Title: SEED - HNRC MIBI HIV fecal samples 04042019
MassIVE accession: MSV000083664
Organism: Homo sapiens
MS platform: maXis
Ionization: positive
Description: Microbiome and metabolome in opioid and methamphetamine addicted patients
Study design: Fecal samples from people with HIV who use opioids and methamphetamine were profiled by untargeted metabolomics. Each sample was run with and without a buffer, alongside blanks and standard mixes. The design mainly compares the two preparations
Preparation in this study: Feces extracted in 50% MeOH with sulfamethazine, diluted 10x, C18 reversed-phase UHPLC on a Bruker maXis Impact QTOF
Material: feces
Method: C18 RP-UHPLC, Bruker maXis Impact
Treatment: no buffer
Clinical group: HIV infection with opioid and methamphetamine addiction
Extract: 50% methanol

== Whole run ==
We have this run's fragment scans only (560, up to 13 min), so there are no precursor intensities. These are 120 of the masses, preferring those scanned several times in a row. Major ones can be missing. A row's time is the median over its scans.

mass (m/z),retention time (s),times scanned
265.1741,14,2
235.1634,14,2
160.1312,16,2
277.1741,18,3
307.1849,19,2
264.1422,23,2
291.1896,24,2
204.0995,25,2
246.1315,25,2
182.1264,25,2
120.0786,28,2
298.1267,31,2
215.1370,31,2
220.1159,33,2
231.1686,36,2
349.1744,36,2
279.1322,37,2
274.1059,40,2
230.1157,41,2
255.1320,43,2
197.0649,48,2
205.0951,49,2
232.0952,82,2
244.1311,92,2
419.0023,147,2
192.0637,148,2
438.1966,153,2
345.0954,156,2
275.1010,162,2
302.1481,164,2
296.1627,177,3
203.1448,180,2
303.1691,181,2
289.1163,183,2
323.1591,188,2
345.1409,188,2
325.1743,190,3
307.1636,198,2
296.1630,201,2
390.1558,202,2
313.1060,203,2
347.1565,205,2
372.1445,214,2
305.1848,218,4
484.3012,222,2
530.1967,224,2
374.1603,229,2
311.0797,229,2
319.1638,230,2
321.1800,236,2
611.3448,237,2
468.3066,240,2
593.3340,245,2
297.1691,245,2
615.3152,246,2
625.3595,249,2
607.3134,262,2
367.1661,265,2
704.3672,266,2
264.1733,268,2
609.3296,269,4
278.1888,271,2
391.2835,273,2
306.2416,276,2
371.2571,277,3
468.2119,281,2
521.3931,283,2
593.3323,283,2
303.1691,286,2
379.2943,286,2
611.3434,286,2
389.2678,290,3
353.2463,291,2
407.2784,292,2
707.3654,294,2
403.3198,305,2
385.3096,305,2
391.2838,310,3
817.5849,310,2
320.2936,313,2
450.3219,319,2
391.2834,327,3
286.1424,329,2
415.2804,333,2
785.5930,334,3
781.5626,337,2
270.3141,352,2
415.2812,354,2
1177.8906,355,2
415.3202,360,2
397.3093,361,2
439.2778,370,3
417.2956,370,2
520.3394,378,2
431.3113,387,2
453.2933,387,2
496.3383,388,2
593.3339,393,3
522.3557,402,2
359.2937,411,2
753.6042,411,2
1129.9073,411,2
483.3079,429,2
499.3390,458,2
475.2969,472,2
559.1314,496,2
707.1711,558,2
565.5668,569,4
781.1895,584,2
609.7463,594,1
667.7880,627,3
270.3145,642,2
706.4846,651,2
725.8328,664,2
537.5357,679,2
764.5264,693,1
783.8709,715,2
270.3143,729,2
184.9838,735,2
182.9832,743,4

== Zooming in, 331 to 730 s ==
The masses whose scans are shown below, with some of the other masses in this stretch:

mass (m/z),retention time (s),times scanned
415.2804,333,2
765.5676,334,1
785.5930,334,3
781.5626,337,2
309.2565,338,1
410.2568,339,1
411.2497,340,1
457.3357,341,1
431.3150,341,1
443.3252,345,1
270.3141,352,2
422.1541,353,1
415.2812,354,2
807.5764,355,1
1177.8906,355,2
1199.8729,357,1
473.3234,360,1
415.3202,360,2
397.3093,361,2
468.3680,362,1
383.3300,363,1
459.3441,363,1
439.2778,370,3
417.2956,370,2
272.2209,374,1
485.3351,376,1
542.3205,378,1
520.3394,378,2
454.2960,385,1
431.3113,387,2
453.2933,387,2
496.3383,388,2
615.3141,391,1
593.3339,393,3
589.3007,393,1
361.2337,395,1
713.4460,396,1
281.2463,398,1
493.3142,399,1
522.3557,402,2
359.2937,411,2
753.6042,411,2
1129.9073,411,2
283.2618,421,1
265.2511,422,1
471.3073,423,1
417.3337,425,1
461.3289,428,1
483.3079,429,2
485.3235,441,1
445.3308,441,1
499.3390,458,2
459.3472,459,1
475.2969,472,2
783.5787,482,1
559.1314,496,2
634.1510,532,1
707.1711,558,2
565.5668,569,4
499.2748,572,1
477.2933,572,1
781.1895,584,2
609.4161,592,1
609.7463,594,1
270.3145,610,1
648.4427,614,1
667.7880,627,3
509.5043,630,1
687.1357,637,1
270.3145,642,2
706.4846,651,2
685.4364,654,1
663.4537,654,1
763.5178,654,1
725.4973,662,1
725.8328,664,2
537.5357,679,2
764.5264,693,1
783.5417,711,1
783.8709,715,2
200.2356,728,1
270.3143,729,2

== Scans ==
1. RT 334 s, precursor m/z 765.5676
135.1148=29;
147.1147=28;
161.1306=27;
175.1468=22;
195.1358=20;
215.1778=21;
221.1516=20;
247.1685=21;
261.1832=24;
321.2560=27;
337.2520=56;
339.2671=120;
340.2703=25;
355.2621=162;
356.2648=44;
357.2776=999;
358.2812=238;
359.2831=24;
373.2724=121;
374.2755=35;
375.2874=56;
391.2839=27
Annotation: Ion formula probably C48H77O7+. A better scan would help confirm this. Estimated probability 0.73.
Chance of each structure:
- CC(CCC(=O)OC1CCC2(C)C(C1)CC(O)C1C2CCC2(C)C(C(C)CCC(=O)O)CCC12)C1CCC2C3C(=O)CC4CC(O)CCC4(C)C3CCC12C as [M+H]+ (16%)
- CC(CCC(=O)O)C1CCC2C3C(O)CC4CC(OC(=O)CCC(C)C5CCC6C7C(O)CC8CC(O)CCC8(C)C7CC(O)C56C)CCC4(C)C3CCC12C as [M+H-H2O]+ (6%)
- not listed (78%)
Annotated peaks:
- 375.2874 = C24H39O3+
- 373.2724 = C24H37O3+
- 357.2776 = C24H37O2+
- 355.2621 = C24H35O2+
- 339.2671 = C24H35O+

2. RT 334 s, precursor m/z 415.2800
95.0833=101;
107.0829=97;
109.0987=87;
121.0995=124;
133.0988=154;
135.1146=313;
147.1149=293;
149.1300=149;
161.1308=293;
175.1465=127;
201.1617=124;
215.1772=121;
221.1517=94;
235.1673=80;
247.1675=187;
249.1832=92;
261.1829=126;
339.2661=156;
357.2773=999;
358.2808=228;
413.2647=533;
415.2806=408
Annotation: C24H40NaO4+; most likely C24H40O4 as [M+Na]+. No structure assigned. Estimated probability 0.83. Likely class: Steroids and steroid derivatives. A better scan would help confirm this.
Chance of each structure for C24H40O4 [M+Na]+:
- Hyodeoxycholic acid, CC(CCC(=O)O)C1CCC2C3CC(O)C4CC(O)CCC4(C)C3CCC12C (7%)
- Deoxycholic acid, CC(CCC(=O)O)C1CCC2C3CCC4CC(O)CCC4(C)C3CC(O)C12C (6%)
- ChenoDeoxyCholic acid, CC(CCC(=O)O)C1CCC2C3C(O)CC4CC(O)CCC4(C)C3CCC12C (4%)
- 1beta,3alpha-Dihydroxy-5beta-cholan-24-oic Acid, CC(CCC(=O)O)C1CCC2C3CCC4CC(O)CC(O)C4(C)C3CCC12C (3%)
- not listed (80%)
Annotated peaks:
- 415.2806 = C24H40NaO4+ (precursor)
- 357.2773 = C24H37O2+
- 339.2661 = C24H35O+
- 261.1829 = C17H25O2+
- 249.1832 = C16H25O2+
- 247.1675 = C16H23O2+
- 235.1673 = C15H23O2+
- 221.1517 = C14H21O2+
- 215.1772 = C16H23+
- 201.1617 = C15H21+
- 175.1465 = C13H19+
- 161.1308 = C12H17+
- 149.1300 = C11H17+
- 147.1149 = C11H15+
- 135.1146 = C10H15+
- 133.0988 = C10H13+
- 121.0995 = C9H13+

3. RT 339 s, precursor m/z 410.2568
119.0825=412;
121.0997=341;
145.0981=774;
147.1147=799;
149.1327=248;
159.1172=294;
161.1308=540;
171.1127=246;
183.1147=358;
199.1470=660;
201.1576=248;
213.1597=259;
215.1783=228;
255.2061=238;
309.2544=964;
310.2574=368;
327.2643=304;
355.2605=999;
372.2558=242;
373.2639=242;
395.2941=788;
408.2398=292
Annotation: Small ions: 161.1308 C12H17+, 121.0997 C9H13+.

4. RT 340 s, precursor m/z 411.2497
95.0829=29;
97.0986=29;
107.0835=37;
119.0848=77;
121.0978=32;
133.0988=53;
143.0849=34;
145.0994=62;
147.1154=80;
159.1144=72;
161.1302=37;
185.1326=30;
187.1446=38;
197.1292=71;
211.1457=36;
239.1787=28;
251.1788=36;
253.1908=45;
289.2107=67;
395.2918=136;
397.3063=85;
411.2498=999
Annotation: C24H36NaO4+; most likely C24H36O4 as [M+Na]+. No structure assigned. Estimated probability 0.80. Likely class: Steroids and steroid derivatives. A better scan would help confirm this.
Chance of each structure for C24H36O4 [M+Na]+:
- 3,12-Diketocholanic acid, CC(CCC(=O)O)C1CCC2C3CCC4CC(=O)CCC4(C)C3CC(=O)C12C (32%)
- 7alpha-hydroxy-3-oxochol-4-en-24-oate, CC(CCC(=O)O)C1CCC2C3C(O)CC4=CC(=O)CCC4(C)C3CCC12C (13%)
- 3,6-Diketocholanic acid, CC(CCC(=O)O)C1CCC2C3CC(=O)C4CC(=O)CCC4(C)C3CCC12C (7%)
- CC(CCC(=O)O)C1CC(=O)C2=C3CCC4CC(O)CCC4(C)C3CCC21C (4%)
- not listed (44%)
Annotated peaks:
- 411.2498 = C24H36NaO4+ (precursor)
- 289.2107 = C17H30NaO2+
- 251.1788 = C19H23+
- 239.1787 = C18H23+
- 211.1457 = C16H19+
- 161.1302 = C12H17+
- 159.1144 = C12H15+
- 147.1154 = C11H15+
- 145.0994 = C11H13+
- 143.0849 = C11H11+
- 133.0988 = C10H13+
- 119.0848 = C9H11+
- 107.0835 = C8H11+

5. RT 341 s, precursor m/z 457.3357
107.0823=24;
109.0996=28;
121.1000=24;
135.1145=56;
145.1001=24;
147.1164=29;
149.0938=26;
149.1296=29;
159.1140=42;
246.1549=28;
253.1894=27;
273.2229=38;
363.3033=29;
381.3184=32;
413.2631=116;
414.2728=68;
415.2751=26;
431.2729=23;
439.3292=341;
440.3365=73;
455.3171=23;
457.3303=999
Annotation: Small ions: 147.1164 C11H15+, 145.1001 C11H13+, 121.1000 C9H13+.

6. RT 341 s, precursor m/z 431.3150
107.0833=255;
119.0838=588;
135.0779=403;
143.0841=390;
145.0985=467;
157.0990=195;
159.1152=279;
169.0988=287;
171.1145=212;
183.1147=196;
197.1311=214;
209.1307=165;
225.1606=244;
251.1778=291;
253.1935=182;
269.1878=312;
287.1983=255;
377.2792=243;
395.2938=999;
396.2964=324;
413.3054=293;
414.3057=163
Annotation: Composition C27H43O4+; not identified further. Estimated probability 1.00.
Annotated peaks:
- 377.2792 = C27H37O+
- 287.1983 = C19H27O2+
- 269.1878 = C19H25O+
- 253.1935 = C19H25+
- 225.1606 = C17H21+
- 209.1307 = C16H17+
- 197.1311 = C15H17+
- 183.1147 = C14H15+
- 171.1145 = C13H15+
- 169.0988 = C13H13+
- 159.1152 = C12H15+
- 157.0990 = C12H13+
- 145.0985 = C11H13+
- 143.0841 = C11H11+
- 135.0779 = C9H11O+
- 119.0838 = C9H11+
- 107.0833 = C8H11+

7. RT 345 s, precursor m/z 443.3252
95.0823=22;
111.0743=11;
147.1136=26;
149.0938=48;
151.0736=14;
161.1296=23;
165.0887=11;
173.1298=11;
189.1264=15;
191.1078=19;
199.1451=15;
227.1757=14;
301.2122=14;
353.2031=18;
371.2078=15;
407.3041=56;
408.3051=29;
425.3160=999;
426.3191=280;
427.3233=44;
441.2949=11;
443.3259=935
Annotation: Formula candidates: C25H48O4P+ 0.17.

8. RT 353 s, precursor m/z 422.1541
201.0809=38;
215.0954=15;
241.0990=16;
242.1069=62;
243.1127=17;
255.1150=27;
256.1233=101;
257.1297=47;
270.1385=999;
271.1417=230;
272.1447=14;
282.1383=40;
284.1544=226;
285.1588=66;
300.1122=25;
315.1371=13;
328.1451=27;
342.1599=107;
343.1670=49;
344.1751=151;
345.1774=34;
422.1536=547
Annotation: Tentatively CC(C)c1nc(N(C)S(C)(=O)=O)nc(-c2ccc(F)cc2)c1C=CC1OCCO1 or a related isomer (C20H24FN3O4S, [M+H]+). Estimated probability 0.52.
Annotated peaks:
- 422.1536 = C20H25FN3O4S+ (precursor)
- 344.1751 = C19H23FN3O2+
- 242.1069 = C14H13FN3+

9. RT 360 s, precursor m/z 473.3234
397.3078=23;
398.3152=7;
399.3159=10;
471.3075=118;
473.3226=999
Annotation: Ion formula probably C27H46NaO5+. A better scan would help confirm this.

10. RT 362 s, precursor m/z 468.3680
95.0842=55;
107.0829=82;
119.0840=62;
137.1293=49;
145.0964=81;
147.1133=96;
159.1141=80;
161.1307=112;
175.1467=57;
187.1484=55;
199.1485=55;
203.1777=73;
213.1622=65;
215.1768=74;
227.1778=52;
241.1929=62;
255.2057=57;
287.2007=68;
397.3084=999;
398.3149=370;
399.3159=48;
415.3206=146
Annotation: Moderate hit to trihydroxycholestanoic acid, CC(CCCC(C)C1CCC2C3C(O)CC4CC(O)CCC4(C)C3CC(O)C12C)C(=O)O; C27H46O5 as [M+NH4]+. The formula is firmer than the structure. Compound class: Lipids and lipid-like molecules / Steroids and steroid derivatives.
Annotated peaks:
- 397.3084 = C27H41O2+
- 241.1929 = C18H25+
- 227.1778 = C17H23+
- 215.1768 = C16H23+
- 213.1622 = C16H21+
- 161.1307 = C12H17+
- 159.1141 = C12H15+
- 119.0840 = C9H11+
- 95.0842 = C7H11+

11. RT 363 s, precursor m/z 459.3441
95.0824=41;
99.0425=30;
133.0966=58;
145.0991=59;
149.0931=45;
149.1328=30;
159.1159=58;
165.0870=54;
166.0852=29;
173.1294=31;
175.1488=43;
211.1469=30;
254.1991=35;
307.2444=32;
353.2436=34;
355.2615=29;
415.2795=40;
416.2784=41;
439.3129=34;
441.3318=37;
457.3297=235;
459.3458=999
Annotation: Ion formula probably C29H47O4+.

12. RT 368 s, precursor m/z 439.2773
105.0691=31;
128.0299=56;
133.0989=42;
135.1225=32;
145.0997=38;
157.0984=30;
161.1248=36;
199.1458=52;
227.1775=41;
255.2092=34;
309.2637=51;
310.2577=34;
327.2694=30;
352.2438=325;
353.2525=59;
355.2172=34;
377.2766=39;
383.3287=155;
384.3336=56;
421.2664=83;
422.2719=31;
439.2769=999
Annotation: Ion formula probably C21H40N2NaO6+. Estimated probability 0.52.
Annotated peaks:
- 439.2769 = C21H40N2NaO6+ (precursor)
- 377.2766 = C20H38N2NaO3+
- 255.2092 = C19H27+
- 227.1775 = C17H23+
- 199.1458 = C15H19+
- 145.0997 = C11H13+
- 133.0989 = C10H13+
- 128.0299 = C3H7NNaO3+
- 105.0691 = C8H9+

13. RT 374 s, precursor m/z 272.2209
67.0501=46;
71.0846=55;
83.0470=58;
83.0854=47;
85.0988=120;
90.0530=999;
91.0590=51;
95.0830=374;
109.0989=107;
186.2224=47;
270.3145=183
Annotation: Ion formula probably C15H30NO3+. Estimated probability 0.88. Likely class: Carboxylic acids and derivatives. A better scan would help confirm this.
Chance of each structure for C15H29NO3 [M+H]+:
- N-Dodecanoyl-N-methylglycine, CCCCCCCCCCCC(=O)N(C)CC(=O)O (18%)
- 3-(dodecanoylamino)propanoic acid, CCCCCCCCCCCC(=O)NCCC(=O)O (3%)
- not listed (79%)
Annotated peaks:
- 109.0989 = C8H13+
- 90.0530 = C3H8NO2+
- 83.0854 = C6H11+
- 83.0470 = C5H7O+
- 71.0846 = C5H11+

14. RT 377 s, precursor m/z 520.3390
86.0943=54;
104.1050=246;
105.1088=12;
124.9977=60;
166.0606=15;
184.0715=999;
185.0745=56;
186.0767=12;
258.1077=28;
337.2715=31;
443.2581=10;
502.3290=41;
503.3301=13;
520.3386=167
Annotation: Lipid: LPC 18:2 (C26H50NO7P, [M+H]+). Double-bond position and branching are not determined.
Annotated peaks:
- 520.3386 = C26H51NO7P+ (precursor)
- 184.0715 = C5H15NO4P+
- 124.9977 = C2H6O4P+
- 104.1050 = C5H14NO+
- 86.0943 = C5H12N+

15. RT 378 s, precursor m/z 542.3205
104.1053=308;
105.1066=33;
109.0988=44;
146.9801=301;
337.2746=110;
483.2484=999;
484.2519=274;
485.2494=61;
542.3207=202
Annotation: Appears at about the same time as scan 14, and together they fit one molecule, C26H50NO7P, as [M+H]+ there and [M+Na]+ here. So this ion is probably C26H50NNaO7P+.

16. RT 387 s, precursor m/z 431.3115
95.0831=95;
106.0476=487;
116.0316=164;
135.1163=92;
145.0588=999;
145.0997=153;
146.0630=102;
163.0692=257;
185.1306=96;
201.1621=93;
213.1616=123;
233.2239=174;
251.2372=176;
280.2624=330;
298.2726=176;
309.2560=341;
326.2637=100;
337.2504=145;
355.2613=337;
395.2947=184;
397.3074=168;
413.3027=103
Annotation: C22H43N2O6+; most likely C22H42N2O6 as [M+H]+. No structure assigned. A better scan would help confirm this. Estimated probability 0.91.
Chance of each structure for C22H42N2O6 [M+H]+:
- N-3-hydroxy-13-methyl-hexadecanoyl glycyl-serine, CC(C)CCCCCCCCCCCC(O)CC(=O)NCC(=O)NC(CO)C(=O)O (27%)
- CCCC(C)CCCCCCCCCC(O)CC(=O)NCC(=O)NC(CO)C(=O)O (4%)
- CCCCCCCCCCCCCCC(O)CC(=O)NCC(=O)NC(CO)C(=O)O (in silico) (3%)
- not listed (66%)
Annotated peaks:
- 326.2637 = C19H36NO3+
- 298.2726 = C18H36NO2+
- 280.2624 = C18H34NO+
- 233.2239 = C17H29+
- 213.1616 = C16H21+
- 201.1621 = C15H21+
- 185.1306 = C14H17+
- 163.0692 = C5H11N2O4+
- 145.0997 = C11H13+
- 145.0588 = C5H9N2O3+
- 135.1163 = C10H15+
- 106.0476 = C3H8NO3+

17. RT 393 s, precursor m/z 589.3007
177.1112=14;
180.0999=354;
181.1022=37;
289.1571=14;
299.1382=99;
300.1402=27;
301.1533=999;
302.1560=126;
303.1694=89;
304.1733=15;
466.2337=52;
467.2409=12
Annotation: C33H41N4O6+; most likely C33H40N4O6 as [M+H]+. No structure assigned. Estimated probability 0.96. Likely class: Tetrapyrroles and derivatives.
Annotated peaks:
- 466.2337 = C31H32NO3+
- 180.0999 = C10H14NO2+

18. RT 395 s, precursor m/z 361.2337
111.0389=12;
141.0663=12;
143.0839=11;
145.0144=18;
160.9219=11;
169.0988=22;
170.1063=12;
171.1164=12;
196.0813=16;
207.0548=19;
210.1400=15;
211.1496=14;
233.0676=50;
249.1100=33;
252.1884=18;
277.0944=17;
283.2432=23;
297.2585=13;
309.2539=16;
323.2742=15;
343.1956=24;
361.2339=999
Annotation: Ion formula probably C20H34NaO4+. A better scan would help confirm this.

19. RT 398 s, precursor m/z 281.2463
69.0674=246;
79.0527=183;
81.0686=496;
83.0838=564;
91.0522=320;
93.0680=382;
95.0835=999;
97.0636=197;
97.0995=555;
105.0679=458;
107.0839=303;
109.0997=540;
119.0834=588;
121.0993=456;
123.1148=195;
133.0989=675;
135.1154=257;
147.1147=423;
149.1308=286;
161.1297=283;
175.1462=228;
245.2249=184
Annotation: Composition C18H33O2+; not identified further. Estimated probability 1.00. Likely class: Fatty Acyls.
Annotated peaks:
- 245.2249 = C18H29+
- 149.1308 = C11H17+
- 147.1147 = C11H15+
- 135.1154 = C10H15+
- 133.0989 = C10H13+
- 123.1148 = C9H15+
- 121.0993 = C9H13+
- 119.0834 = C9H11+
- 109.0997 = C8H13+
- 107.0839 = C8H11+
- 105.0679 = C8H9+
- 97.0995 = C7H13+
- 97.0636 = C6H9O+
- 95.0835 = C7H11+
- 93.0680 = C7H9+
- 91.0522 = C7H7+
- 83.0838 = C6H11+
- 81.0686 = C6H9+
- 79.0527 = C6H7+

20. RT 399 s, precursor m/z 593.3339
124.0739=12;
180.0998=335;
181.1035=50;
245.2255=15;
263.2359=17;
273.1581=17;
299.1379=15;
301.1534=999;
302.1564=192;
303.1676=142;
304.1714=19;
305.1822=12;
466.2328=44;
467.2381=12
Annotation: C33H45N4O6+; most likely C33H44N4O6 as [M+H]+. No structure assigned. Estimated probability 0.98. Likely class: Tetrapyrroles and derivatives.
Chance of each structure for C33H44N4O6 [M+H]+:
- Urobilinogen, CCC1=C(C)C(Cc2[nH]c(Cc3[nH]c(CC4NC(=O)C(C)=C4CC)c(C)c3CCC(=O)O)c(CCC(=O)O)c2C)NC1=O (45%)
- not listed (55%)
Annotated peaks:
- 466.2328 = C31H32NO3+
- 303.1676 = C17H23N2O3+
- 180.0998 = C10H14NO2+

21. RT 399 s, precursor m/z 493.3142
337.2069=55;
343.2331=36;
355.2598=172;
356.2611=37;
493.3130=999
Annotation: C26H46NaO7+; most likely C26H46O7 as [M+Na]+. No structure assigned. Another ion of the same compound would help confirm this. Estimated probability 0.86.

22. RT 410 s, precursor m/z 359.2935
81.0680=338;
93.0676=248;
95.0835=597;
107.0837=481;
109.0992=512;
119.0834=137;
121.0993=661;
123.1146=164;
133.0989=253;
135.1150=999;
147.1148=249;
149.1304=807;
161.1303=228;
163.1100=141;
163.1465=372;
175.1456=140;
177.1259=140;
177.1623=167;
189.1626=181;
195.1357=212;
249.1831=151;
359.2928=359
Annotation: Composition C24H39O2+; not identified further. Estimated probability 1.00. Likely class: Steroids and steroid derivatives.
Annotated peaks:
- 359.2928 = C24H39O2+ (precursor)
- 249.1831 = C16H25O2+
- 195.1357 = C12H19O2+
- 189.1626 = C14H21+
- 177.1623 = C13H21+
- 177.1259 = C12H17O+
- 175.1456 = C13H19+
- 163.1465 = C12H19+
- 163.1100 = C11H15O+
- 161.1303 = C12H17+
- 149.1304 = C11H17+
- 147.1148 = C11H15+
- 135.1150 = C10H15+
- 133.0989 = C10H13+
- 123.1146 = C9H15+
- 121.0993 = C9H13+
- 119.0834 = C9H11+
- 109.0992 = C8H13+
- 107.0837 = C8H11+
- 95.0835 = C7H11+
- 93.0676 = C7H9+
- 81.0680 = C6H9+

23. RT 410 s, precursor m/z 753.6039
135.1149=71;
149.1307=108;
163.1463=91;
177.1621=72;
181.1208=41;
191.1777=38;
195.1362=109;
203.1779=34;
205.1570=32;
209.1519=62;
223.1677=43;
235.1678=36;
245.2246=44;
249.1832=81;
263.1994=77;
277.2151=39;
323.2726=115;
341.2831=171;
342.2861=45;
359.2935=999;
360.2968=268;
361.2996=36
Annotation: Composition C48H81O6+; not identified further. Estimated probability 1.00. Likely class: Steroids and steroid derivatives.
Annotated peaks:
- 359.2935 = C24H39O2+
- 341.2831 = C24H37O+
- 323.2726 = C24H35+
- 263.1994 = C17H27O2+
- 249.1832 = C16H25O2+
- 245.2246 = C18H29+
- 223.1677 = C14H23O2+
- 209.1519 = C13H21O2+
- 195.1362 = C12H19O2+
- 181.1208 = C11H17O2+
- 177.1621 = C13H21+
- 163.1463 = C12H19+
- 149.1307 = C11H17+
- 135.1149 = C10H15+

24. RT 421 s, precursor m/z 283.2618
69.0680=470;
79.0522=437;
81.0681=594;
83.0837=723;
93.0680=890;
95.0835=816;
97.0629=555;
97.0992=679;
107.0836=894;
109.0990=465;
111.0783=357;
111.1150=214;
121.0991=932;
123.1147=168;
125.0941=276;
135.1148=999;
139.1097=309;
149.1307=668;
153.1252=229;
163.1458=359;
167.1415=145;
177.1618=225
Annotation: Composition C18H35O2+; not identified further. Estimated probability 1.00. Likely class: Fatty Acyls.
Annotated peaks:
- 167.1415 = C11H19O+
- 153.1252 = C10H17O+
- 149.1307 = C11H17+
- 139.1097 = C9H15O+
- 135.1148 = C10H15+
- 125.0941 = C8H13O+
- 123.1147 = C9H15+
- 121.0991 = C9H13+
- 111.1150 = C8H15+
- 111.0783 = C7H11O+
- 109.0990 = C8H13+
- 107.0836 = C8H11+
- 97.0992 = C7H13+
- 97.0629 = C6H9O+
- 95.0835 = C7H11+
- 93.0680 = C7H9+
- 83.0837 = C6H11+
- 81.0681 = C6H9+
- 79.0522 = C6H7+
- 69.0680 = C5H9+

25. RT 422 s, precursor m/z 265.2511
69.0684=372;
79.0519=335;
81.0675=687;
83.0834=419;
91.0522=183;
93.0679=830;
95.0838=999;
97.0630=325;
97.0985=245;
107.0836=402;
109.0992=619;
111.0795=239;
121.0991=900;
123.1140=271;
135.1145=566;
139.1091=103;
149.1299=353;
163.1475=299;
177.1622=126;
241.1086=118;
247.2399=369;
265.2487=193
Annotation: Composition C18H33O+; not identified further. Estimated probability 1.00.
Annotated peaks:
- 265.2487 = C18H33O+ (precursor)
- 247.2399 = C18H31+
- 177.1622 = C13H21+
- 163.1475 = C12H19+
- 149.1299 = C11H17+
- 139.1091 = C9H15O+
- 135.1145 = C10H15+
- 121.0991 = C9H13+
- 111.0795 = C7H11O+
- 109.0992 = C8H13+
- 107.0836 = C8H11+
- 97.0630 = C6H9O+
- 95.0838 = C7H11+
- 93.0679 = C7H9+
- 91.0522 = C7H7+
- 83.0834 = C6H11+
- 69.0684 = C5H9+

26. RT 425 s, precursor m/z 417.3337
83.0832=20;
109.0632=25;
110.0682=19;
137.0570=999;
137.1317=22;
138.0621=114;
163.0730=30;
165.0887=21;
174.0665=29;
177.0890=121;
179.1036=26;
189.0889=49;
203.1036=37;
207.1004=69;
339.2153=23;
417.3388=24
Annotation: Ion formula probably C27H45O3+. Estimated probability 0.88.
Annotated peaks:
- 207.1004 = C12H15O3+
- 189.0889 = C12H13O2+
- 177.0890 = C11H13O2+
- 137.0570 = C8H9O2+

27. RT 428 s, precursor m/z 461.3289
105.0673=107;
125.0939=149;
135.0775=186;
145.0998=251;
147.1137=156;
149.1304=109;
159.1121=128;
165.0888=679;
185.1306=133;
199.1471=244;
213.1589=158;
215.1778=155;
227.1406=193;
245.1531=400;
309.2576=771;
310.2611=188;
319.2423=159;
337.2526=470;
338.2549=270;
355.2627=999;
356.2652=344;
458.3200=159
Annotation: C28H45O5+; most likely C28H44O5 as [M+H]+. No structure assigned.

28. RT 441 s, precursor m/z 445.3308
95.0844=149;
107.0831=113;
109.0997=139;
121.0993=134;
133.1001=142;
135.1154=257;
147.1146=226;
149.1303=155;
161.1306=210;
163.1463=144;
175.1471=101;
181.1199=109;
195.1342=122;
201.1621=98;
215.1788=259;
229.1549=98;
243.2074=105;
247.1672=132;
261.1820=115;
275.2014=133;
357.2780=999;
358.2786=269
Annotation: Tentatively CC(CCC(=O)OCC=CCO)C1CCC2C3CCC4CC(O)CCC4(C)C3CC(O)C12C (C28H46O5, [M+H-H2O]+). Estimated probability 0.58. Likely class: Steroids and steroid derivatives.
Chance of each structure for C28H46O5 [M+H-H2O]+:
- CC(CCC(=O)OCC=CCO)C1CCC2C3CCC4CC(O)CCC4(C)C3CC(O)C12C (58%)
- CC(CCC(=O)OCC=CCO)C1CCC2C3C(O)CC4CC(O)CCC4(C)C3CCC12C (16%)
- not listed (26%)
Annotated peaks:
- 357.2780 = C24H37O2+
- 261.1820 = C17H25O2+
- 247.1672 = C16H23O2+
- 243.2074 = C18H27+
- 229.1549 = C16H21O+
- 215.1788 = C16H23+
- 201.1621 = C15H21+
- 181.1199 = C11H17O2+
- 175.1471 = C13H19+
- 163.1463 = C12H19+
- 161.1306 = C12H17+
- 149.1303 = C11H17+
- 147.1146 = C11H15+
- 135.1154 = C10H15+
- 133.1001 = C10H13+
- 121.0993 = C9H13+
- 109.0997 = C8H13+
- 107.0831 = C8H11+
- 95.0844 = C7H11+

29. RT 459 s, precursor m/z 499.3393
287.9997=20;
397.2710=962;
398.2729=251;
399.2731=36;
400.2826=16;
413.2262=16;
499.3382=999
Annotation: C29H48NaO5+; most likely C29H48O5 as [M+Na]+. No structure assigned. Estimated probability 0.92. Likely class: Steroids and steroid derivatives. A better scan would help confirm this.
Annotated peaks:
- 499.3382 = C29H48NaO5+ (precursor)
- 397.2710 = C26H37O3+

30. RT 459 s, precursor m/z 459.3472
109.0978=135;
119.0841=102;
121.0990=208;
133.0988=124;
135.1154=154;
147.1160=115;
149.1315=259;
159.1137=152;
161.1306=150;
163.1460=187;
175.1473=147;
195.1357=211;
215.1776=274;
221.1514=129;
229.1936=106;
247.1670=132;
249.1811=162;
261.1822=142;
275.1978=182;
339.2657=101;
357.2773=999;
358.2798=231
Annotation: Ion formula probably C29H47O4+. Estimated probability 0.55. Likely class: Steroids and steroid derivatives.
Annotated peaks:
- 357.2773 = C24H37O2+
- 339.2657 = C24H35O+
- 275.1978 = C18H27O2+
- 261.1822 = C17H25O2+
- 249.1811 = C16H25O2+
- 247.1670 = C16H23O2+
- 229.1936 = C17H25+
- 221.1514 = C14H21O2+
- 215.1776 = C16H23+
- 195.1357 = C12H19O2+
- 175.1473 = C13H19+
- 163.1460 = C12H19+
- 161.1306 = C12H17+
- 149.1315 = C11H17+
- 147.1160 = C11H15+
- 135.1154 = C10H15+
- 133.0988 = C10H13+
- 121.0990 = C9H13+
- 119.0841 = C9H11+

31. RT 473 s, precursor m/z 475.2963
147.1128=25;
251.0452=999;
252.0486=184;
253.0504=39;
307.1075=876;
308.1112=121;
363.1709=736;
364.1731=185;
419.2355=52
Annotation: C28H44O4P+; most likely C28H43O4P as [M+H]+. No structure assigned. Estimated probability 0.90. Likely class: Organic phosphoric acids and derivatives.
Annotated peaks:
- 363.1709 = C20H28O4P+
- 307.1075 = C16H20O4P+

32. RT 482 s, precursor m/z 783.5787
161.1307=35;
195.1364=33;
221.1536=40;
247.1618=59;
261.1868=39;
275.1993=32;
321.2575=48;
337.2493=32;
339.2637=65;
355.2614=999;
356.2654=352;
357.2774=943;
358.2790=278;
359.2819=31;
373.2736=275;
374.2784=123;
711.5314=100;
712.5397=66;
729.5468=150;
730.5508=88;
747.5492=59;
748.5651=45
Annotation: Tentatively CC(CCC(=O)O)C1CCC2C3C(O)CC4CC(OC(=O)CCC(C)C5CCC6C7C(O)CC8CC(O)CCC8(C)C7CC(O)C56C)CCC4(C)C3CCC12C or a related isomer (C48H78O8, [M+H]+). Estimated probability 0.51.
Chance of each structure for C48H78O8 [M+H]+:
- CC(CCC(=O)O)C1CCC2C3C(O)CC4CC(OC(=O)CCC(C)C5CCC6C7C(O)CC8CC(O)CCC8(C)C7CC(O)C56C)CCC4(C)C3CCC12C (40%)
- CC(CCC(=O)OC1CCC2(C)C(C1)CC(O)C1C2CC(O)C2(C)C(C(C)CCC(=O)O)CCC12)C1CCC2C3CCC4CC(O)CCC4(C)C3CC(O)C12C (12%)
- CC(CCC(=O)OC1CCC2(C)C(C1)CC(O)C1C2CC(O)C2(C)C(C(C)CCC(=O)O)CCC12)C1CCC2C3C(O)CC4CC(O)CCC4(C)C3CCC12C (7%)
- not listed (41%)
Annotated peaks:
- 747.5492 = C48H75O6+
- 711.5314 = C48H71O4+
- 357.2774 = C24H37O2+
- 355.2614 = C24H35O2+
- 339.2637 = C24H35O+

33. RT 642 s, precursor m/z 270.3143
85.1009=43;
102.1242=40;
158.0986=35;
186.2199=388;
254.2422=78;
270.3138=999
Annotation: Composition C18H40N+; not identified further. Estimated probability 1.00. Likely class: Organonitrogen compounds.
Annotated peaks:
- 270.3138 = C18H40N+ (precursor)
- 186.2199 = C12H28N+
- 85.1009 = C6H13+

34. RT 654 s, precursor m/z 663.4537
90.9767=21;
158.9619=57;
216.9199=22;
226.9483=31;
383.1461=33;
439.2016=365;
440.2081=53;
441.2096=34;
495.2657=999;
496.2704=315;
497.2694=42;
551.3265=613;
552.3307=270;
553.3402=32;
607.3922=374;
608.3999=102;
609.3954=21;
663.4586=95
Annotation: C42H63O4P, seen as [M+H]+. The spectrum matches Tris(2,4-di-tert-butylphenyl)phosphate, CC(C)(C)c1ccc(OP(=O)(Oc2ccc(C(C)(C)C)cc2C(C)(C)C)Oc2ccc(C(C)(C)C)cc2C(C)(C)C)c(C(C)(C)C)c1 (MSI level 2). Stereochemistry is not determined.
Annotated peaks:
- 553.3402 = C34H50O4P+
- 551.3265 = C34H48O4P+
- 439.2016 = C26H32O4P+

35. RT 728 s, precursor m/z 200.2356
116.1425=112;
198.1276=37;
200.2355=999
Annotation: Composition C13H30N+; not identified further. Estimated probability 0.99. Likely class: Organonitrogen compounds.
Annotated peaks:
- 200.2355 = C13H30N+ (precursor)
- 116.1425 = C7H18N+

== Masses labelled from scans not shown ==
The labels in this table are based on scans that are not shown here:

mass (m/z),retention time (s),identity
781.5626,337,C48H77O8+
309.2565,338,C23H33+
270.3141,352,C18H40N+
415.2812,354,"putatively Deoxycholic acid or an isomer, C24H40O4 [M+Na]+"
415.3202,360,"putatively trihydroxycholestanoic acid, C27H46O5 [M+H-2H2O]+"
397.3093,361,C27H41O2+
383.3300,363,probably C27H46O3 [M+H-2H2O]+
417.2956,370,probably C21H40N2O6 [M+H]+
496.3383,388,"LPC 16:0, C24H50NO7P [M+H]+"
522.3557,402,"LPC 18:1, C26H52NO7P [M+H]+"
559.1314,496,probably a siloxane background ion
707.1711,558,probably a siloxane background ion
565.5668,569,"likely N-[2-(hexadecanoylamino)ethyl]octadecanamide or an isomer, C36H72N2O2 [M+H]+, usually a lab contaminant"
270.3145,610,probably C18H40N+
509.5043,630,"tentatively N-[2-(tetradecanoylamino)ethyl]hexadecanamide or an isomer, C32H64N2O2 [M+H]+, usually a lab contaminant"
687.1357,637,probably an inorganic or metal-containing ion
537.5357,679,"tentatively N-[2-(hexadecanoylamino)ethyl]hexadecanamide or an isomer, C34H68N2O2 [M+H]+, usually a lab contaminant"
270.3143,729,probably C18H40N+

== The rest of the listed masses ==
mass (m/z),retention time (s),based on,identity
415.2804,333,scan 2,probably C24H40O4 [M+Na]+
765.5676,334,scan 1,tentatively C48H77O7+
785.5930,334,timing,probably [2M+H]+ of the molecule that gives 415.2804 (C24H40O4)
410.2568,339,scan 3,unknown
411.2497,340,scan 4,probably C24H36O4 [M+Na]+
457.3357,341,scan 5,unknown
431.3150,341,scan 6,C27H43O4+
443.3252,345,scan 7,unknown
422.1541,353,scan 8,"tentatively CC(C)c1nc(N(C)S(C)(=O)=O)nc(-c2ccc(F)cc2)c1C=CC1OCCO1 or an isomer, C20H24FN3O4S [M+H]+"
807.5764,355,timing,probably [2M+Na]+ of the molecule that gives 415.2812 (putatively Deoxycholic acid or an isomer)
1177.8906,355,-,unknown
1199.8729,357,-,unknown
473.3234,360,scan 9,tentatively C27H46NaO5+
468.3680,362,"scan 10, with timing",probably [M+NH4]+ of the molecule that gives 415.3202 (putatively trihydroxycholestanoic acid)
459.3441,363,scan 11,tentatively C29H47O4+
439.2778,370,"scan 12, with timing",probably [M+Na]+ of the molecule that gives 417.2956 (C21H40N2O6)
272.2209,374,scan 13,tentatively C15H30NO3+
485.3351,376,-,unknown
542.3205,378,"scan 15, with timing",probably [M+Na]+ of the molecule that gives 520.3394 (LPC 18:2)
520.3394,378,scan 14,"LPC 18:2, C26H50NO7P [M+H]+"
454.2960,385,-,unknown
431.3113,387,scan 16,probably C22H42N2O6 [M+H]+
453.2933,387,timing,probably [M+Na]+ of the molecule that gives 431.3113 (C22H42N2O6)
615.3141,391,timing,probably [M+Na]+ of the molecule that gives 593.3339 (C33H44N4O6)
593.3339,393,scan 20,probably C33H44N4O6 [M+H]+
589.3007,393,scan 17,probably C33H40N4O6 [M+H]+
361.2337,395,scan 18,tentatively C20H34NaO4+
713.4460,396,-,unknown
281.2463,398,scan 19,C18H33O2+
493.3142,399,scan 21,probably C26H46O7 [M+Na]+
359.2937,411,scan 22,C24H39O2+
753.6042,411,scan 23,C48H81O6+
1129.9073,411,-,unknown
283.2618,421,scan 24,C18H35O2+
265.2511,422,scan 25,C18H33O+
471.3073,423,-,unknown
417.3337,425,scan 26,tentatively C27H45O3+
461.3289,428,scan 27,probably C28H44O5 [M+H]+
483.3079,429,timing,probably [M+Na]+ of the molecule that gives 461.3289 (C28H44O5)
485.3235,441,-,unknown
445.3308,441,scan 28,"tentatively CC(CCC(=O)OCC=CCO)C1CCC2C3CCC4CC(O)CCC4(C)C3CC(O)C12C, C28H46O5 [M+H-H2O]+"
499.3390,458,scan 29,probably C29H48O5 [M+Na]+
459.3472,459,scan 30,tentatively C29H47O4+
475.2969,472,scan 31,probably C28H43O4P [M+H]+
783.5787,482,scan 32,"tentatively CC(CCC(=O)O)C1CCC2C3C(O)CC4CC(OC(=O)CCC(C)C5CCC6C7C(O)CC8CC(O)CCC8(C)C7CC(O)C56C)CCC4(C)C3CCC12C or an isomer, C48H78O8 [M+H]+"
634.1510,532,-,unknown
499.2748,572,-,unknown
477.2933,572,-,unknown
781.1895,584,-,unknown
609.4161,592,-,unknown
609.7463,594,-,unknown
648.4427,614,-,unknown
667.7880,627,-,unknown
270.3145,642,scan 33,C18H40N+
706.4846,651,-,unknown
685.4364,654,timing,"probably [M+Na]+ of the molecule that gives 663.4537 (putatively Tris(2,4-di-tert-butylphenyl)phosphate), usually a lab contaminant"
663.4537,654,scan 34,"putatively Tris(2,4-di-tert-butylphenyl)phosphate, C42H63O4P [M+H]+, usually a lab contaminant"
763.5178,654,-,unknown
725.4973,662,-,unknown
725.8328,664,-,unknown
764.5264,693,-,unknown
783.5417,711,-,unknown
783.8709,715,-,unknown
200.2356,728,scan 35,C13H30N+

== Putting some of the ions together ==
- At 333 s, 2 masses probably come from one molecule, C24H40O4: 415.2804 [M+Na]+ and 785.5930 [2M+H]+.
- At 354 s, 2 masses probably come from one molecule, putatively Deoxycholic acid or an isomer (C24H40O4): 415.2812 [M+Na]+ and 807.5764 [2M+Na]+.
- At 360 s, 2 masses probably come from one molecule, putatively trihydroxycholestanoic acid (C27H46O5): 415.3202 [M+H-2H2O]+ and 468.3680 [M+NH4]+.
- At 370 s, 2 masses probably come from one molecule, C21H40N2O6: 417.2956 [M+H]+ and 439.2778 [M+Na]+.
- At 378 s, 2 masses probably come from one molecule, LPC 18:2 (C26H50NO7P): 520.3394 [M+H]+ and 542.3205 [M+Na]+.
- At 387 s, 2 masses probably come from one molecule, C22H42N2O6: 431.3113 [M+H]+ and 453.2933 [M+Na]+.
- At 393 s, 2 masses probably come from one molecule, C33H44N4O6: 593.3339 [M+H]+ and 615.3141 [M+Na]+.
- At 428 s, 2 masses probably come from one molecule, C28H44O5: 461.3289 [M+H]+ and 483.3079 [M+Na]+.
- At 654 s, 2 masses probably come from one molecule, putatively Tris(2,4-di-tert-butylphenyl)phosphate (C42H63O4P), usually a lab contaminant: 663.4537 [M+H]+ and 685.4364 [M+Na]+.